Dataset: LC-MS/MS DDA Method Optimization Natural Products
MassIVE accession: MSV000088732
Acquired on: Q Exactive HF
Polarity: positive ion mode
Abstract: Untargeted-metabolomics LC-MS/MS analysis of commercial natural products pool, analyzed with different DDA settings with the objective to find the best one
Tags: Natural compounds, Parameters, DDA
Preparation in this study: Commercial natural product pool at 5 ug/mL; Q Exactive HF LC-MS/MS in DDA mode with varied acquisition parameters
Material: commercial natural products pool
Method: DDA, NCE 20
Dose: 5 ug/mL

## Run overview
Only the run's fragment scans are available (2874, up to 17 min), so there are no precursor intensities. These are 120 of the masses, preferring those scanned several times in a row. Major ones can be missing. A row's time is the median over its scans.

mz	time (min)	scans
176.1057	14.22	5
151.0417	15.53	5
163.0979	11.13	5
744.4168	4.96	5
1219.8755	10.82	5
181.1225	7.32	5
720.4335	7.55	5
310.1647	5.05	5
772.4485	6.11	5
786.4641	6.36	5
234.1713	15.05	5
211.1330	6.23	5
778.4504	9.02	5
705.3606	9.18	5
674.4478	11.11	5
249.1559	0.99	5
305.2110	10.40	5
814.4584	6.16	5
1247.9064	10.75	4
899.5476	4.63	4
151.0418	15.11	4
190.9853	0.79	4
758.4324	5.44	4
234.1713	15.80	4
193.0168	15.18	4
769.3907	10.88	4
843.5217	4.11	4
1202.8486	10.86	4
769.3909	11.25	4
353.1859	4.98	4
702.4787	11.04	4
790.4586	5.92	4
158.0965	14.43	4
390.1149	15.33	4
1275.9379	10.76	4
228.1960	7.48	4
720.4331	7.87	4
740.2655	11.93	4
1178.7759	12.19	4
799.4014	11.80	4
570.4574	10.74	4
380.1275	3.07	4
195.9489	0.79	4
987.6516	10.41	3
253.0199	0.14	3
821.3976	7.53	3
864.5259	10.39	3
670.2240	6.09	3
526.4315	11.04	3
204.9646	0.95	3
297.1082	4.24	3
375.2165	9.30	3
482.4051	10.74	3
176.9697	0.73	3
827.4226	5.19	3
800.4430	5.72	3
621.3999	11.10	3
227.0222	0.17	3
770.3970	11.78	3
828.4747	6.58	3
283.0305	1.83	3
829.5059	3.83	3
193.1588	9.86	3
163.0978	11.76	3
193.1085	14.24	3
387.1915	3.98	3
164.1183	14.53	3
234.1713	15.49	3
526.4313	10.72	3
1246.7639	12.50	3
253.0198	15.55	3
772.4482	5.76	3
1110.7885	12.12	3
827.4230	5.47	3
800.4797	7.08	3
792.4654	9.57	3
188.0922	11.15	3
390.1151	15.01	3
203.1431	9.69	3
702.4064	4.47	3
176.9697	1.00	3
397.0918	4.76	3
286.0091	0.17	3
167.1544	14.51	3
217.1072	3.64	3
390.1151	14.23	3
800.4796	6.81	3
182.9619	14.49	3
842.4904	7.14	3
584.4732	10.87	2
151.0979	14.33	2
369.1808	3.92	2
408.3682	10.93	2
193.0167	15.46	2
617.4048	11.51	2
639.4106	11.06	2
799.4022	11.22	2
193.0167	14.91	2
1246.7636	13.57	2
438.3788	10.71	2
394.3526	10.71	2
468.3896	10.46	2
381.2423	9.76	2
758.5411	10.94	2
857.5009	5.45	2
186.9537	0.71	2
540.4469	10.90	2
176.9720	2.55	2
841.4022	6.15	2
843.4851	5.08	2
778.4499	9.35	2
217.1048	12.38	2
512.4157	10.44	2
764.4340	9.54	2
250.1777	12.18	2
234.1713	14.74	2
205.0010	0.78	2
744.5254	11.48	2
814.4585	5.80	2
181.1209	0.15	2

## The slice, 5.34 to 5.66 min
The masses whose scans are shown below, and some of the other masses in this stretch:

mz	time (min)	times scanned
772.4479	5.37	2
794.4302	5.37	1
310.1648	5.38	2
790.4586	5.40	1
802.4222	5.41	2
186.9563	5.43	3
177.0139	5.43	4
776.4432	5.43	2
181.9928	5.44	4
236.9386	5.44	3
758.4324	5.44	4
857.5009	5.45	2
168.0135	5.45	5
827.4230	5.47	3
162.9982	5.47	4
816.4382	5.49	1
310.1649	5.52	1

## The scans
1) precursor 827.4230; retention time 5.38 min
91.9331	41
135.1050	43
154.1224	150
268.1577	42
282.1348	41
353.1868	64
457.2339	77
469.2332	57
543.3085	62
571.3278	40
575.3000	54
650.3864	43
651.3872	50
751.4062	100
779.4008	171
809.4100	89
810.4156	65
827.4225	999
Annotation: Peaks explained: 779.4008 C45H55N4O8+, 154.1224 C9H16NO+. Likely formula C46H58N4O10 ([M+H]+, ion C46H59N4O10+).
Candidates for C46H58N4O10 [M+H]+, with the chance of each:
- 0.43 CCC1(O)CC2CC(C(=O)OC)(c3cc4c(cc3OC)N(C)C3C(O)(C(=O)OC)C(OC(C)=O)C5(CC)C=CCN6CCC43C65)c3[nH]c4ccccc4c3CC[N+]([O-])(C2)C1
- 0.57 none of these

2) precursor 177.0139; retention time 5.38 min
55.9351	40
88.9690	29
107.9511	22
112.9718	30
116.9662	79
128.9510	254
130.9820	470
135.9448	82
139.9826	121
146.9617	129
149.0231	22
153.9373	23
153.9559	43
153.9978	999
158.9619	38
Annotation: Likely inorganic or metal-containing ion.

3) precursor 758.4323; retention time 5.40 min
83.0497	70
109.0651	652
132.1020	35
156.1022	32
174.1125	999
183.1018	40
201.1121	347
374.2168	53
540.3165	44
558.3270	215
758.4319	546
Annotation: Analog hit: Turimycin H-5 | COC1C(O)CC(=O)OC(C)CC=CC=CC(O)C(C)CC(CC=O)C1OC1OC(C)C(OC2CC(C)(O)C(OC(=O)CC(C)C)C(C)O2)C(N(C)C)C1O | [M+H]+ | delta -28.0313 | -C2H4. So [M+H]+ of C38H63NO14.

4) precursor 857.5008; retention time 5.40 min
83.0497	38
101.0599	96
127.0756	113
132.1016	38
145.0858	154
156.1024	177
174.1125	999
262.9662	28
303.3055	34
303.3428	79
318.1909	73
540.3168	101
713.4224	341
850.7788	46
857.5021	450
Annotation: Likely formula C43H72N2O15 ([M+H]+, ion C43H73N2O15+). Likely class: Organooxygen compounds.

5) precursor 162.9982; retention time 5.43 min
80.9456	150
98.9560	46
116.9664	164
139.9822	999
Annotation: Likely inorganic or metal-containing ion.

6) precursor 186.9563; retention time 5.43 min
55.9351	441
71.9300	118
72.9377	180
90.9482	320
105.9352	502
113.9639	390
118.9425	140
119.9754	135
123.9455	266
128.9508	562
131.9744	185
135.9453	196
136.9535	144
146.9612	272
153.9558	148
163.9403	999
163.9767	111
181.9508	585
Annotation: Likely inorganic or metal-containing ion.

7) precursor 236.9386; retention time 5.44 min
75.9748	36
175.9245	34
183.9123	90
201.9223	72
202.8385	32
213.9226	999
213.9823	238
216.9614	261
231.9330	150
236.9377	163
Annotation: Likely inorganic or metal-containing ion.

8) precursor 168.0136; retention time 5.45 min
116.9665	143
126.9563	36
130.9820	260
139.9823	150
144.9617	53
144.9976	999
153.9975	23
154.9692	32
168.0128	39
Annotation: Likely inorganic or metal-containing ion.

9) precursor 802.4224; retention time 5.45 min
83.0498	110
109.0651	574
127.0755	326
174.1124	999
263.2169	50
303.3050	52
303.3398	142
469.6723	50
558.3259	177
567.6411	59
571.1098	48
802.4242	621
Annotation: Likely formula C39H63NO16 ([M+H]+, ion C39H64NO16+).
Candidates for C39H63NO16 [M+H]+, with the chance of each:
- 0.05 COC1C(OC(C)=O)CC(=O)OC(C)CC(O)CC=CC(=O)C(C)CC(CC=O)C1OC1OC(C)C(OC2CC(C)(O)C(OC(C)=O)C(C)O2)C(N(C)C)C1O
- 0.04 COC1C(O)CC(=O)OC(C)CC=CC=CC(O)C(C)CC(CC=O)C1OC1OC(C)C(OC2CC(C)(O)C(OC(=O)CCC(=O)O)C(C)O2)C(N(C)C)C1O (in silico)
- 0.04 Maridomycin VI, COC1C(OC(C)=O)CC(=O)OC(C)CC2OC2C=CC(O)C(C)CC(CC=O)C1OC1OC(C)C(OC2CC(C)(O)C(OC(C)=O)C(C)O2)C(N(C)C)C1O
- 0.87 none of these

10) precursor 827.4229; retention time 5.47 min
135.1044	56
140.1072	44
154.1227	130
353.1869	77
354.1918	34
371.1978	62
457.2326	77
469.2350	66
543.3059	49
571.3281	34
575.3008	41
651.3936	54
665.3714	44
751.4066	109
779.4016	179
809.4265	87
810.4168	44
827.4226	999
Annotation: Assigned product ions: 779.4016 C45H55N4O8+, 751.4066 C44H55N4O7+, 469.2350 C26H33N2O6+, 457.2326 C25H33N2O6+, 353.1869 C21H25N2O3+, 154.1227 C9H16NO+. Likely formula C46H58N4O10 ([M+H]+, ion C46H59N4O10+).
Candidates for C46H58N4O10 [M+H]+, with the chance of each:
- 0.43 CCC1(O)CC2CC(C(=O)OC)(c3cc4c(cc3OC)N(C)C3C(O)(C(=O)OC)C(OC(C)=O)C5(CC)C=CCN6CCC43C65)c3[nH]c4ccccc4c3CC[N+]([O-])(C2)C1
- 0.57 none of these

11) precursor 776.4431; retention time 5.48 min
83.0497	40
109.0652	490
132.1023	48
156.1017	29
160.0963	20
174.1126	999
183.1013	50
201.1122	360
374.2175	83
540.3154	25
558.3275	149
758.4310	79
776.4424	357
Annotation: Likely formula C38H65NO15 ([M+H]+, ion C38H66NO15+).

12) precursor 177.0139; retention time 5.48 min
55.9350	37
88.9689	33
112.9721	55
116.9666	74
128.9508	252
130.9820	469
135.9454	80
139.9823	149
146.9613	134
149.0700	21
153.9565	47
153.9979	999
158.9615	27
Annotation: Likely inorganic or metal-containing ion.

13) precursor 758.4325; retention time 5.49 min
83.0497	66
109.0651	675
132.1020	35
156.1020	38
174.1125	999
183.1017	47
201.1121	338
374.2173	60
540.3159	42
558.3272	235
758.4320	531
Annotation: Appears at about the same time as scan 11, and together they fit one molecule, C38H65NO15, as [M+H]+ there and [M+H-H2O]+ here. So this ion is probably C38H64NO14+.

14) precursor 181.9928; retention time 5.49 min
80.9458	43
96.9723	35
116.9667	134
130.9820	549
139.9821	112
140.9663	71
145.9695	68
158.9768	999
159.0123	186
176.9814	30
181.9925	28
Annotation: Likely inorganic or metal-containing ion.

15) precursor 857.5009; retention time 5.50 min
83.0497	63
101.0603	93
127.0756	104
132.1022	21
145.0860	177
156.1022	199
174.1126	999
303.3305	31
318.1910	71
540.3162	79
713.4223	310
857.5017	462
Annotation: Likely formula C43H72N2O15 ([M+H]+, ion C43H73N2O15+). Likely class: Organooxygen compounds.

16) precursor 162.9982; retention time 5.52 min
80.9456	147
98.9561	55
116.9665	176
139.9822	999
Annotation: Likely inorganic or metal-containing ion.

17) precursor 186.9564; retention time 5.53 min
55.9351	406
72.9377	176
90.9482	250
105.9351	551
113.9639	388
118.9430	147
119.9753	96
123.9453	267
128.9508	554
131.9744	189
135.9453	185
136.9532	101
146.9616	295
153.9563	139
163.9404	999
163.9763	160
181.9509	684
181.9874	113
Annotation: Likely inorganic or metal-containing ion.

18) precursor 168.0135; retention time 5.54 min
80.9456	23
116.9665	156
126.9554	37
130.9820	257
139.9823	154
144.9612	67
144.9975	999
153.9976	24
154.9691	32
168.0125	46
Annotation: Likely inorganic or metal-containing ion.

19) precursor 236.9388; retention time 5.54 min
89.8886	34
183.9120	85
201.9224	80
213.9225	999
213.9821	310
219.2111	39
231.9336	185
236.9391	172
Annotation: Likely inorganic or metal-containing ion.

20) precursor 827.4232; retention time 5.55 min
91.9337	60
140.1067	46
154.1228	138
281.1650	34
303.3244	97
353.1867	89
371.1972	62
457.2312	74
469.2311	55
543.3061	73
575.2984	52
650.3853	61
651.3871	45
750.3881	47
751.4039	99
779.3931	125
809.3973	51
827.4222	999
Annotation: Fragments: 543.3061 C30H43N2O7+, 371.1972 C21H27N2O4+, 353.1867 C21H25N2O3+, 154.1228 C9H16NO+. Likely formula C46H58N4O10 ([M+H]+, ion C46H59N4O10+).
Candidates for C46H58N4O10 [M+H]+, with the chance of each:
- 0.24 CCC1(O)CC2CC(C(=O)OC)(c3cc4c(cc3OC)N(C)C3C(O)(C(=O)OC)C(OC(C)=O)C5(CC)C=CCN6CCC43C65)c3[nH]c4ccccc4c3CC[N+]([O-])(C2)C1
- 0.04 CCC1(O)CC2CN(CCc3c([nH]c4ccccc34)C(C(=O)OC)(c3cc4c(cc3OC)N(C)C3C(O)(C(=O)OC)C(OC(=O)CO)C5(CC)C=CCN6CCC43C65)C2)C1
- 0.04 CCC1(O)CN2CCc3c([nH]c4ccccc34)C(C(=O)OC)(c3cc4c(cc3OC)N(C)C3C(O)(C(=O)OC)C(OC(C)=O)C5(CC)C=CCN6CCC43C65)CC(C2)C1O
- 0.03 CCC12C=CCN3CCC4(c5cc(C6(C(=O)OC)CC7CN(CCc8c6[nH]c6ccccc86)CC(O)(CCO)C7)c(OC)cc5N(C)C4C(O)(C(=O)OC)C1OC(C)=O)C32
- 0.65 none of these

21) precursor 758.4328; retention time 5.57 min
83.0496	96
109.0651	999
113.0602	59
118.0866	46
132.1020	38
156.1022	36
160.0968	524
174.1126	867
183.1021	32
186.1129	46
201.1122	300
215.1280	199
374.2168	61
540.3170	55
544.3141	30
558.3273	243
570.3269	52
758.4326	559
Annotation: Comes out with scan 11, and together they fit one molecule, C38H65NO15, as [M+H]+ there and [M+H-H2O]+ here. The ion is then C38H64NO14+.

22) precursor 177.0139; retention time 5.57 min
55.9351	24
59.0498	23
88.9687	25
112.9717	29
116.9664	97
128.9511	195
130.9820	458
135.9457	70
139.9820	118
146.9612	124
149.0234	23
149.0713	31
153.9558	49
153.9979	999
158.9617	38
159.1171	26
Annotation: Likely inorganic or metal-containing ion.

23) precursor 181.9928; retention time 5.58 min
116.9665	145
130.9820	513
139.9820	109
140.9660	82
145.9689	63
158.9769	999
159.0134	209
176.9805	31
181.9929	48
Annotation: Likely inorganic or metal-containing ion.

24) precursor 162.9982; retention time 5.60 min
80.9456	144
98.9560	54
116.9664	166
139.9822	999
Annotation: Likely inorganic or metal-containing ion.

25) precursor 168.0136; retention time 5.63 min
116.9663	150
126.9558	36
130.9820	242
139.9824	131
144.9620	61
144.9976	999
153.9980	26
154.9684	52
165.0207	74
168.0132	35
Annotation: Likely inorganic or metal-containing ion.

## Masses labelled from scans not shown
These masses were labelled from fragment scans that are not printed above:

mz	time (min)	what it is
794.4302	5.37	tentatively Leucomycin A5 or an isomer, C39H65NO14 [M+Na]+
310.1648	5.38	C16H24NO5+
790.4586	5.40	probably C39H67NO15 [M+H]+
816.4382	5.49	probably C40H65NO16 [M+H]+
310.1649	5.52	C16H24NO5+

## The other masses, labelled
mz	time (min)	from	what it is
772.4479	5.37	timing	probably [M+H]+ of the molecule that gives 794.4302 (tentatively Leucomycin A5 or an isomer)
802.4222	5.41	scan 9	probably C39H63NO16 [M+H]+
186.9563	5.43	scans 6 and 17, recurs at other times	probably an inorganic or metal-containing ion (perhaps background, or a peak's tail)
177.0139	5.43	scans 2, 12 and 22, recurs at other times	probably an inorganic or metal-containing ion (perhaps background, or a peak's tail)
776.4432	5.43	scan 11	probably C38H65NO15 [M+H]+
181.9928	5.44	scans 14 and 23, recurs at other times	probably an inorganic or metal-containing ion (perhaps background, or a peak's tail)
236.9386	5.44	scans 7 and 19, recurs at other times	probably an inorganic or metal-containing ion (perhaps background, or a peak's tail)
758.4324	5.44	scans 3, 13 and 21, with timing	probably [M+H-H2O]+ of the molecule that gives 776.4432 (C38H65NO15)
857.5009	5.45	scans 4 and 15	probably C43H72N2O15 [M+H]+
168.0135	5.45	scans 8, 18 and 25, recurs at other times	probably an inorganic or metal-containing ion (perhaps background, or a peak's tail)
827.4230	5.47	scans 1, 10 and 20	probably C46H58N4O10 [M+H]+
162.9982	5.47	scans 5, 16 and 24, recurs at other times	probably an inorganic or metal-containing ion (perhaps background, or a peak's tail)

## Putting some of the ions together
- At 5.37 min, 2 masses probably come from one molecule, tentatively Leucomycin A5 or an isomer (C39H65NO14): 794.4302 [M+Na]+ and 772.4479 [M+H]+.
- At 5.43 min, 2 masses probably come from one molecule, C38H65NO15: 776.4432 [M+H]+ and 758.4324 [M+H-H2O]+.